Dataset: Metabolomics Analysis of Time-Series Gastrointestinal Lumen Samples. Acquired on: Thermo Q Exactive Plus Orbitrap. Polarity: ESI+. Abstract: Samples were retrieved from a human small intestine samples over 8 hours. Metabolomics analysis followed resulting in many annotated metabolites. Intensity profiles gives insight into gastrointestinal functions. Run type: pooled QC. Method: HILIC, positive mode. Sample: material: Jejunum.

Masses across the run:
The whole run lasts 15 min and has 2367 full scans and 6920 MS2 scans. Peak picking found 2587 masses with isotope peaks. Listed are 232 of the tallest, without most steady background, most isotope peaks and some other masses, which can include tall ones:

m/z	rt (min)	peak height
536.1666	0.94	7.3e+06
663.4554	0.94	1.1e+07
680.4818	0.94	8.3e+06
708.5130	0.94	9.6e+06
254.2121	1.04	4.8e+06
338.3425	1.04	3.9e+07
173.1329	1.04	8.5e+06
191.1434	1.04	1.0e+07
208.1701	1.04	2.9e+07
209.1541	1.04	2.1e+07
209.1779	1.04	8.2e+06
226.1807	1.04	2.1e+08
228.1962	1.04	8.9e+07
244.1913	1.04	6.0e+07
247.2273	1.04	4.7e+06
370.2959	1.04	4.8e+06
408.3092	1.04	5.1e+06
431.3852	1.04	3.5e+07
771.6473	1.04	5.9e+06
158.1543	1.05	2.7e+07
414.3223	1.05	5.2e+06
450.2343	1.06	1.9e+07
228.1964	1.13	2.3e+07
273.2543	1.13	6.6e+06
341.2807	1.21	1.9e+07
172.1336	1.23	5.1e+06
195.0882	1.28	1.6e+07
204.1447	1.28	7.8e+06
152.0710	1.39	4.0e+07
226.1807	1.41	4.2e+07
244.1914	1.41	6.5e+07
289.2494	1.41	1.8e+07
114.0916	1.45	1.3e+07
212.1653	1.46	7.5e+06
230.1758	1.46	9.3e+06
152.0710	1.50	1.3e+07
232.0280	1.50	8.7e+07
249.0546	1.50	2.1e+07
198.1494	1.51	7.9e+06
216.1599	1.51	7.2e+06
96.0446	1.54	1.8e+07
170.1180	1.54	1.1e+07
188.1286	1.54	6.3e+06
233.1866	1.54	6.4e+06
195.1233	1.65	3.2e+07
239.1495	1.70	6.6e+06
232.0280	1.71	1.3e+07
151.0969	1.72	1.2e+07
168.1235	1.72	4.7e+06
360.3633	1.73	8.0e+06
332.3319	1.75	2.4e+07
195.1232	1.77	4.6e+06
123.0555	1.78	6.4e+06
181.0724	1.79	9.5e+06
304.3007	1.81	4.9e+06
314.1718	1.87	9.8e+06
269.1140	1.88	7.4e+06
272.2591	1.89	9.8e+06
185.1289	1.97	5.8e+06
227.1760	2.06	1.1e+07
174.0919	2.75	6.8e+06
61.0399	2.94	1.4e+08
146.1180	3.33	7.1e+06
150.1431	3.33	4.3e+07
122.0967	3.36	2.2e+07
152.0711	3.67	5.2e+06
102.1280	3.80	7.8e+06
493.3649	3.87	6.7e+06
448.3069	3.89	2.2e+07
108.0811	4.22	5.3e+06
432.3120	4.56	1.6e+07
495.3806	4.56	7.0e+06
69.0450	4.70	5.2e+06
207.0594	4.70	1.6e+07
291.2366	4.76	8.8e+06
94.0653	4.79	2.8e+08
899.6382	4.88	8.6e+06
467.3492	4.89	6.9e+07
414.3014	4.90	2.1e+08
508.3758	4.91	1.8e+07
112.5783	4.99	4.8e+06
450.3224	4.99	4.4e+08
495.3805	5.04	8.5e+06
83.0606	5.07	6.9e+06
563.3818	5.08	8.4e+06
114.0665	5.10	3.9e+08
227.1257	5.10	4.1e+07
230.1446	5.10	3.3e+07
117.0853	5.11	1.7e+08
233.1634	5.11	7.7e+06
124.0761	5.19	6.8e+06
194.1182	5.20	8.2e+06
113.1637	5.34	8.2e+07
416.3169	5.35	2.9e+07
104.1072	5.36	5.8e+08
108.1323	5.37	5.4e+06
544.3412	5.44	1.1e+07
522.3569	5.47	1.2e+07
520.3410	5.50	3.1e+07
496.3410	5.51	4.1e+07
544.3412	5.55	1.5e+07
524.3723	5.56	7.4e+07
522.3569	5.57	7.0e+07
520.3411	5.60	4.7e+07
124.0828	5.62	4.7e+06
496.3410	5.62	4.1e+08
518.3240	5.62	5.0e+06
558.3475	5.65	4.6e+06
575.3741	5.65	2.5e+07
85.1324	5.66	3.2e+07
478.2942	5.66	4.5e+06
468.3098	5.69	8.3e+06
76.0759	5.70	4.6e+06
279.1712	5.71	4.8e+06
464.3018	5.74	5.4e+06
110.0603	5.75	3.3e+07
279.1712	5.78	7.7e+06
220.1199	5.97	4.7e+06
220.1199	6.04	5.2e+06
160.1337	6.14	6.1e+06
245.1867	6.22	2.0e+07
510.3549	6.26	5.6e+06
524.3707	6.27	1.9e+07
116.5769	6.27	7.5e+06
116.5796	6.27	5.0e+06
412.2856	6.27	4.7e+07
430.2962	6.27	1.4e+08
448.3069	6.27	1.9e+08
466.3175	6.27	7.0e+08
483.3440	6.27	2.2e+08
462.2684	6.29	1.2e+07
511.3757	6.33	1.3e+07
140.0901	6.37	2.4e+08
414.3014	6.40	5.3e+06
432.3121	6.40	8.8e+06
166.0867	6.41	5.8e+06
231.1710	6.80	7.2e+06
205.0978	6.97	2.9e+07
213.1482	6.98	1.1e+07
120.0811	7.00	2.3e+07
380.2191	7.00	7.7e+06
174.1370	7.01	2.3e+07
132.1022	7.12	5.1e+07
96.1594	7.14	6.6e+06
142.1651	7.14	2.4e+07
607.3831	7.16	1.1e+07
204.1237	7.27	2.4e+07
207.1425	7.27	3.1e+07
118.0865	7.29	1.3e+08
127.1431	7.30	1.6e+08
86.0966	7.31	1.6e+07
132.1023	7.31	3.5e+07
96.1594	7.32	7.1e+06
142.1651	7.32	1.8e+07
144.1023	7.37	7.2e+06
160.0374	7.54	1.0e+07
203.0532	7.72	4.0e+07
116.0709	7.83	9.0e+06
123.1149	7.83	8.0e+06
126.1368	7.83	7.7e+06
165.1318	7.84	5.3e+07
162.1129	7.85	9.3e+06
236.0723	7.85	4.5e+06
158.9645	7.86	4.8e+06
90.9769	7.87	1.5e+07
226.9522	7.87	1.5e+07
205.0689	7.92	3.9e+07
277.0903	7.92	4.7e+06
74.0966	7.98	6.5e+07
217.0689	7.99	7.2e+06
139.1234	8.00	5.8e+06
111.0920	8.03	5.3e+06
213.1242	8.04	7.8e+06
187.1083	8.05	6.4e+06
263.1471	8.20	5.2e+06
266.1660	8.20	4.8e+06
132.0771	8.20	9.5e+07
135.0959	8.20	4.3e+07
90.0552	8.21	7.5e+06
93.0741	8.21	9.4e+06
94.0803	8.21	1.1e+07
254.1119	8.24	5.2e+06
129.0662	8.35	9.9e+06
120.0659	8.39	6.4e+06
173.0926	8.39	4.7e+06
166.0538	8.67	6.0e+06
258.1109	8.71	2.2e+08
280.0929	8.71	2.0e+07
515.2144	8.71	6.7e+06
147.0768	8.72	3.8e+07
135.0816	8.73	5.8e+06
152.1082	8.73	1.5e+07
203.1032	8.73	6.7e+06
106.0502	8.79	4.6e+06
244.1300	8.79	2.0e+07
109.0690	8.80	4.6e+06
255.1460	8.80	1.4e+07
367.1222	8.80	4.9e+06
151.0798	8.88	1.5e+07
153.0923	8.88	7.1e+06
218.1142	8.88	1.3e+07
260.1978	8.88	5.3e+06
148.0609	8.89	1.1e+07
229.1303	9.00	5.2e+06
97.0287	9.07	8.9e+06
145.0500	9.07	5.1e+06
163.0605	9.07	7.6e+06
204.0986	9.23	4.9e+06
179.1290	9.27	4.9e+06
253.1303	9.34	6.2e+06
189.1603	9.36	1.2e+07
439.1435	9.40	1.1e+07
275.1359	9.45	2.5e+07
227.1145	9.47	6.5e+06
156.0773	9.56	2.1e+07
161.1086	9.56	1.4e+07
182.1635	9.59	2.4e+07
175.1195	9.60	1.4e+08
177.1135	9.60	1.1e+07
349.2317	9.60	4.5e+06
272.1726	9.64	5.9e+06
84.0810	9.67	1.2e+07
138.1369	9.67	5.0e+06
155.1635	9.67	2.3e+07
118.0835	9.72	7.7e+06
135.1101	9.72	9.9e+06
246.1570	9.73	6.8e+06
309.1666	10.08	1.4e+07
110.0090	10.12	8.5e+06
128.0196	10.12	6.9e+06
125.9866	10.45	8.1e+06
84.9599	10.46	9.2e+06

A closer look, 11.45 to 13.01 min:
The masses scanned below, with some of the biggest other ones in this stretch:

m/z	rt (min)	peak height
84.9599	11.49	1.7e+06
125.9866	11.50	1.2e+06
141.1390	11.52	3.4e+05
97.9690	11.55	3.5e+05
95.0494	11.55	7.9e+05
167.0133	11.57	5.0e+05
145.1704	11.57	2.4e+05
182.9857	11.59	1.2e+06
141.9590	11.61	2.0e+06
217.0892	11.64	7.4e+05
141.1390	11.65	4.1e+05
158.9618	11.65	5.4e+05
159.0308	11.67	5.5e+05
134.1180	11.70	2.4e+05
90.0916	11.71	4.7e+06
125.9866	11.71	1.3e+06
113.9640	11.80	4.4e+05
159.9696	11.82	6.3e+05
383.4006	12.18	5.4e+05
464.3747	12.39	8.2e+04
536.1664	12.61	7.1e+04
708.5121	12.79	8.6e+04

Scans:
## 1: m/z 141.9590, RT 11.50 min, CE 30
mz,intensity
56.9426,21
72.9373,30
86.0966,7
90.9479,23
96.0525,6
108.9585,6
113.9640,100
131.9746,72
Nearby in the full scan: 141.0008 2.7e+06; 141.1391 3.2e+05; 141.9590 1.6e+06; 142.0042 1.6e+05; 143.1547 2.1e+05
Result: Reads as inorganic or metal-containing ion. (p = 0.80)

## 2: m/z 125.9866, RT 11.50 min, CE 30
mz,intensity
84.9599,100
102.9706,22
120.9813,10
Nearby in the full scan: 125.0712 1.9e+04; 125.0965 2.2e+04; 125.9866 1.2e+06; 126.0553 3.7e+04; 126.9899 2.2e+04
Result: Probably not a sample metabolite as such: calcium adduct ion, CaC3H4NO2+. (p = 0.65)

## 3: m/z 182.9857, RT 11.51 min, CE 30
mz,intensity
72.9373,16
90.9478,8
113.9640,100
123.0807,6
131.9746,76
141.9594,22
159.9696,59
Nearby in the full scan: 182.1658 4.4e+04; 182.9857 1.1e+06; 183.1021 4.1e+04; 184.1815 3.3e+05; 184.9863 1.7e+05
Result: Reads as inorganic or metal-containing ion. (p = 0.80)

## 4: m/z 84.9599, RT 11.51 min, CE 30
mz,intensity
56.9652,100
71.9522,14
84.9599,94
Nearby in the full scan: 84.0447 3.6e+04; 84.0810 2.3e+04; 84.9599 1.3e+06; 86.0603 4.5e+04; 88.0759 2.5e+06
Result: Reads as inorganic or metal-containing ion. A better scan would help confirm this. (p = 0.78)

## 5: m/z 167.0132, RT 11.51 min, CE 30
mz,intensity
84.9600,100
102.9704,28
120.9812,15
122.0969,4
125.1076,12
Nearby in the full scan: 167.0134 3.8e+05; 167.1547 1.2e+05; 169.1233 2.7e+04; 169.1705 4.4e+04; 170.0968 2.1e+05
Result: Probably not a sample metabolite as such: calcium adduct ion, CaC5H7N2O2+. (p = 0.83)

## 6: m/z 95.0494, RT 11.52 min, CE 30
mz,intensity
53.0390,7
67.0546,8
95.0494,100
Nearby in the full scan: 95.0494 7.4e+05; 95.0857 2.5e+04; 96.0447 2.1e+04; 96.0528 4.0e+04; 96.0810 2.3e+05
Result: Likely formula C6H6O ([M+H]+, ion C6H7O+). (p = 0.86).
Possible structures for C6H6O [M+H]+ (probability): Phenol, Oc1ccccc1: 41% | bicyclo[2.2.0]hex-5-en-2-one, O=C1CC2C=CC12: 4% | none of these: 55%
Peaks: 95.0494: precursor | 67.0546: C5H7+ | 53.0390: C4H5+

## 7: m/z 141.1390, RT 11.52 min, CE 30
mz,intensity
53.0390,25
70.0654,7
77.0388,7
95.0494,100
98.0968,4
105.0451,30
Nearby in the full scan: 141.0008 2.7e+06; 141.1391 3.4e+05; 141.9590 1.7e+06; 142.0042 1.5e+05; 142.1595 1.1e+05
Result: Likely formula C8H16N2 ([M+H]+, ion C8H17N2+). Some main peaks are unassigned, so the spectrum may be mixed. The spectrum may be mixed.

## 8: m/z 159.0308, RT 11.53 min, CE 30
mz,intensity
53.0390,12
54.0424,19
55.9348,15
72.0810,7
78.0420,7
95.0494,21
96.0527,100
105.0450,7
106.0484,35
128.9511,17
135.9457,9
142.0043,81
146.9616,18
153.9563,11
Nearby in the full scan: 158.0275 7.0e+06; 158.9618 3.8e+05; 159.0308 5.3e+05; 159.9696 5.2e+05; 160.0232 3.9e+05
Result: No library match. No formula scored well. Precursor loses NH3 to 142.0043. Small ions: 95.0494 C6H7O+, 53.0390 C4H5+.

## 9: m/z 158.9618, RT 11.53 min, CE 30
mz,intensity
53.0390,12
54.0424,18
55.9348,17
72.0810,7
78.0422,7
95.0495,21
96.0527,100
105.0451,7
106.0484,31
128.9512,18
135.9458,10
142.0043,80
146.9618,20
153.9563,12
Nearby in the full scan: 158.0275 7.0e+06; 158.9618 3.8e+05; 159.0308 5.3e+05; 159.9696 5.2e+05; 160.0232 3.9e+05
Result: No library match. No formula scored well. The spectrum may be mixed.

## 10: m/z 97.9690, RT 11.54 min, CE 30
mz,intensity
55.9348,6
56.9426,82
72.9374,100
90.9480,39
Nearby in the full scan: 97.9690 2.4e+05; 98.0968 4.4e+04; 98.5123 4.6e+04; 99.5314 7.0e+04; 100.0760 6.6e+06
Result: Reads as inorganic or metal-containing ion. (p = 0.80)

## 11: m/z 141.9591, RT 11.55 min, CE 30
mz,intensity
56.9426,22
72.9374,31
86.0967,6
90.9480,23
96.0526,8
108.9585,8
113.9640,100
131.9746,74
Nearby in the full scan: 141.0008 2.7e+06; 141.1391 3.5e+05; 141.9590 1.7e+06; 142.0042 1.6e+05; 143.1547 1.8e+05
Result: Reads as inorganic or metal-containing ion. (p = 0.80)

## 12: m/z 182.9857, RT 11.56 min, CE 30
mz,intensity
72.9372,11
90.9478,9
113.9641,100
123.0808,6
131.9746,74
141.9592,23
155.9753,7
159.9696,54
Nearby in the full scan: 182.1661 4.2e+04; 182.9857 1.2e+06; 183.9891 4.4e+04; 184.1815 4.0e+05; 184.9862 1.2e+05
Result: Reads as inorganic or metal-containing ion. (p = 0.80)

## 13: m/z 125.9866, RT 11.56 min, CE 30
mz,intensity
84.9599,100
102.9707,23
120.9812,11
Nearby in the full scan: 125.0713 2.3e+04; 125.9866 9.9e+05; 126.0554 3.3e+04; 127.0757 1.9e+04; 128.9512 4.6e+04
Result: Probably not a sample metabolite as such: calcium adduct ion, CaC3H4NO2+. (p = 0.65)

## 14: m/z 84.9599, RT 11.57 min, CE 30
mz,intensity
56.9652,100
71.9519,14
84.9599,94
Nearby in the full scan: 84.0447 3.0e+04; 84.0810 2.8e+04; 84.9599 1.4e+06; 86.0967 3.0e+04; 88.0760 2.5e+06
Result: Reads as inorganic or metal-containing ion. A better scan would help confirm this. (p = 0.78)

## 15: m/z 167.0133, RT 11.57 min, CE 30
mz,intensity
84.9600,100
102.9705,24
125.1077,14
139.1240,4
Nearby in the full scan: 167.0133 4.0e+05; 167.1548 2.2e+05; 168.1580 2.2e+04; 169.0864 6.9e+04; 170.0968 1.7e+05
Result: Reads as inorganic or metal-containing ion. (p = 0.80)

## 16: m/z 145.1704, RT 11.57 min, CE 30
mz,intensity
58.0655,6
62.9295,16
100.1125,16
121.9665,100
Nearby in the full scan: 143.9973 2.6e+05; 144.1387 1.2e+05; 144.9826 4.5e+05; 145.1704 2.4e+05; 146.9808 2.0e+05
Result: Likely formula C8H20N2 ([M+H]+, ion C8H21N2+). Some main peaks are unassigned, so the spectrum may be mixed. The spectrum may be mixed.

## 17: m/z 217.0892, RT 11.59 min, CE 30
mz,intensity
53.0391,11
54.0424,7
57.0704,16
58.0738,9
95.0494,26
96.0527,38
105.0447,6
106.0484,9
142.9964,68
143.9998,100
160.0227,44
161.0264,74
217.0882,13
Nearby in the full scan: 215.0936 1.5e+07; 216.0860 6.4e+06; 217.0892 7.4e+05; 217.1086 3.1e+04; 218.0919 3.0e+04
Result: Probably not a sample metabolite as such: magnesium adduct ion, MgC4H16N3O4Na+. (p = 0.55)

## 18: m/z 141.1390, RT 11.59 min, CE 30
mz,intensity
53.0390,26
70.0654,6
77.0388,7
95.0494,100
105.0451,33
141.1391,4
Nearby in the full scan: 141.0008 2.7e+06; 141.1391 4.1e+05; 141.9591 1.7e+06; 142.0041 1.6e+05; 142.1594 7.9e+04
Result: Likely formula C8H16N2 ([M+H]+, ion C8H17N2+). Some main peaks are unassigned, so the spectrum may be mixed. The spectrum may be mixed.

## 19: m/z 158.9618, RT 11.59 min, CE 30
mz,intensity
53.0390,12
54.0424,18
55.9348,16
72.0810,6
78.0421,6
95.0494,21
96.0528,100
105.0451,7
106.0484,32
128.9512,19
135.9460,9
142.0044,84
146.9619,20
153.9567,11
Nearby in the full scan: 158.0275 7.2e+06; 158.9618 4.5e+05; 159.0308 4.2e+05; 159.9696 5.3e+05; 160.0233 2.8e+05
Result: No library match. No formula scored well. The spectrum may be mixed.

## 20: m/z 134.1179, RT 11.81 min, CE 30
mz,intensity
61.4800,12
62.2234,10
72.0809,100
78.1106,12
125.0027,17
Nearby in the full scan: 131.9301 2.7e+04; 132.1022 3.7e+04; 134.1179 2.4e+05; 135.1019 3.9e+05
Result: Likely formula C6H15NO2 ([M+H]+, ion C6H16NO2+). (p = 0.91).
Peaks: 72.0809: C4H10N+

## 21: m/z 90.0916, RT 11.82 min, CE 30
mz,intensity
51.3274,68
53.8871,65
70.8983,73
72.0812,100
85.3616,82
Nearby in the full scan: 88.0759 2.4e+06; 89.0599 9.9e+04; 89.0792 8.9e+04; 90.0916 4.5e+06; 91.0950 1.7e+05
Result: Ion formula C4H12NO+; adduct and structure open. A better scan would help confirm this. Some main peaks are unassigned, so the spectrum may be mixed.

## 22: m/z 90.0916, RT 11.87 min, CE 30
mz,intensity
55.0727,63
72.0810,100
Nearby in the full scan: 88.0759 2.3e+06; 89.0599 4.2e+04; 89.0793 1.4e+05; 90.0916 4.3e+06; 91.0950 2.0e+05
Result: Likely formula C4H11NO ([M+H]+, ion C4H12NO+). (p = 0.84).
Possible structures for C4H11NO [M+H]+ (probability): Dimethylethanolamine, CN(C)CCO: 10% | 2-(ethylamino)ethanol, CCNCCO: 4% | none of these: 86%
Peaks: 72.0810: C4H10N+

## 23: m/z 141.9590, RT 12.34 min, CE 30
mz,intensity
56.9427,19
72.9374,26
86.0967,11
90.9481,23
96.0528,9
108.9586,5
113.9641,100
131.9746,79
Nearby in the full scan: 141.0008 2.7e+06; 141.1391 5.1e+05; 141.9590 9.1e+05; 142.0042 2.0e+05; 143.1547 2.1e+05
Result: Reads as inorganic or metal-containing ion. (p = 0.80)

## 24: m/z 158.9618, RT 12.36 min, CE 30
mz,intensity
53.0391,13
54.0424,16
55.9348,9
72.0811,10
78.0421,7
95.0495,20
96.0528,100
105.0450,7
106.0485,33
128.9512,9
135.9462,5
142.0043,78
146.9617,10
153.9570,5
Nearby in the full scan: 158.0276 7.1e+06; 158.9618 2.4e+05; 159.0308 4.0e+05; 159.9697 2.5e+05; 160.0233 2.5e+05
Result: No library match. No formula scored well. The spectrum may be mixed.

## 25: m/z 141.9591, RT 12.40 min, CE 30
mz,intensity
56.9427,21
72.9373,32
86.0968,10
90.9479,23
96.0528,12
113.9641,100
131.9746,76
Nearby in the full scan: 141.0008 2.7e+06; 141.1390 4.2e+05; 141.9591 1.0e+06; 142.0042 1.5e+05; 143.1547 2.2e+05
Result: Reads as inorganic or metal-containing ion. (p = 0.80)

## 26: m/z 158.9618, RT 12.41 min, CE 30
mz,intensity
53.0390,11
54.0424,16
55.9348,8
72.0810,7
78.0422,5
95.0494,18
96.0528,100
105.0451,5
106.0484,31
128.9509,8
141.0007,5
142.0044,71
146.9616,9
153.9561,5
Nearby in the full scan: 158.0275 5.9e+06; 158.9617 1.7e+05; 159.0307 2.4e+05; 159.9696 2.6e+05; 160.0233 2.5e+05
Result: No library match. No formula scored well. The spectrum may be mixed.

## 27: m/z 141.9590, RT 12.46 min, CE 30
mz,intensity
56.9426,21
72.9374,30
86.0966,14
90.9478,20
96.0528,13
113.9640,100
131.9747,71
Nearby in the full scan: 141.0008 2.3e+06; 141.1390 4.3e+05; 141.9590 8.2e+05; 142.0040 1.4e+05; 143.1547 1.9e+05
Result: Reads as inorganic or metal-containing ion. (p = 0.80)

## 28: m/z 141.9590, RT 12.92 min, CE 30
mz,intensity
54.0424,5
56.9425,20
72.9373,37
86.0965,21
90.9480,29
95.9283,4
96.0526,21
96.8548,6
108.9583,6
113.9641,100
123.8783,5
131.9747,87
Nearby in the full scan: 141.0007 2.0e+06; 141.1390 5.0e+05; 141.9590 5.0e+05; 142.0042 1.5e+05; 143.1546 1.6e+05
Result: Reads as inorganic or metal-containing ion. (p = 0.80)

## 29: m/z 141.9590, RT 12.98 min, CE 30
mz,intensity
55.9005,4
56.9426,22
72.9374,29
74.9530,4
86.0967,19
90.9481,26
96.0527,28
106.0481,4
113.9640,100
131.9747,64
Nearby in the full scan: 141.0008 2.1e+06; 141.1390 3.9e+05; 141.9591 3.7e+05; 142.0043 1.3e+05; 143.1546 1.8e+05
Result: Reads as inorganic or metal-containing ion. (p = 0.80)

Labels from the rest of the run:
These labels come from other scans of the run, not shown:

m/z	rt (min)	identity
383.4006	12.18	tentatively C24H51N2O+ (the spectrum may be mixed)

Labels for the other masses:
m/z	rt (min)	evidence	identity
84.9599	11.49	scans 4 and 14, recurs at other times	probably an inorganic or metal-containing ion (perhaps background, or a peak's tail)
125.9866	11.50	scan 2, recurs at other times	probably a calcium adduct ion (perhaps background, or a peak's tail)
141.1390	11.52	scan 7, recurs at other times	probably C8H16N2 [M+H]+ (the spectrum may be mixed) (perhaps background, or a peak's tail)
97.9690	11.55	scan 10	probably an inorganic or metal-containing ion
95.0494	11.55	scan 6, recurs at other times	probably C6H6O [M+H]+ (perhaps background, or a peak's tail)
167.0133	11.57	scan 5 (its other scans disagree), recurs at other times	probably a calcium adduct ion (perhaps background, or a peak's tail)
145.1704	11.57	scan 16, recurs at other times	probably C8H20N2 [M+H]+ (the spectrum may be mixed) (perhaps background, or a peak's tail)
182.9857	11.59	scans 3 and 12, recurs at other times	probably an inorganic or metal-containing ion (perhaps background, or a peak's tail)
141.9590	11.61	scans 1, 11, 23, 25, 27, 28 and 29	probably an inorganic or metal-containing ion
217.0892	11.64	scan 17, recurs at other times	probably a magnesium adduct ion (perhaps background, or a peak's tail)
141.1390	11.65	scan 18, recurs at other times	probably C8H16N2 [M+H]+ (the spectrum may be mixed) (perhaps background, or a peak's tail)
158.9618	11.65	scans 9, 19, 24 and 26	unlabelled
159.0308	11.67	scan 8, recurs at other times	unlabelled (perhaps background, or a peak's tail)
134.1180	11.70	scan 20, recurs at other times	probably C6H15NO2 [M+H]+ (perhaps background, or a peak's tail)
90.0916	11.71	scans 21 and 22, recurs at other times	probably C4H11NO [M+H]+ (perhaps background, or a peak's tail)
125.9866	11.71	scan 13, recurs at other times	probably a calcium adduct ion (perhaps background, or a peak's tail)
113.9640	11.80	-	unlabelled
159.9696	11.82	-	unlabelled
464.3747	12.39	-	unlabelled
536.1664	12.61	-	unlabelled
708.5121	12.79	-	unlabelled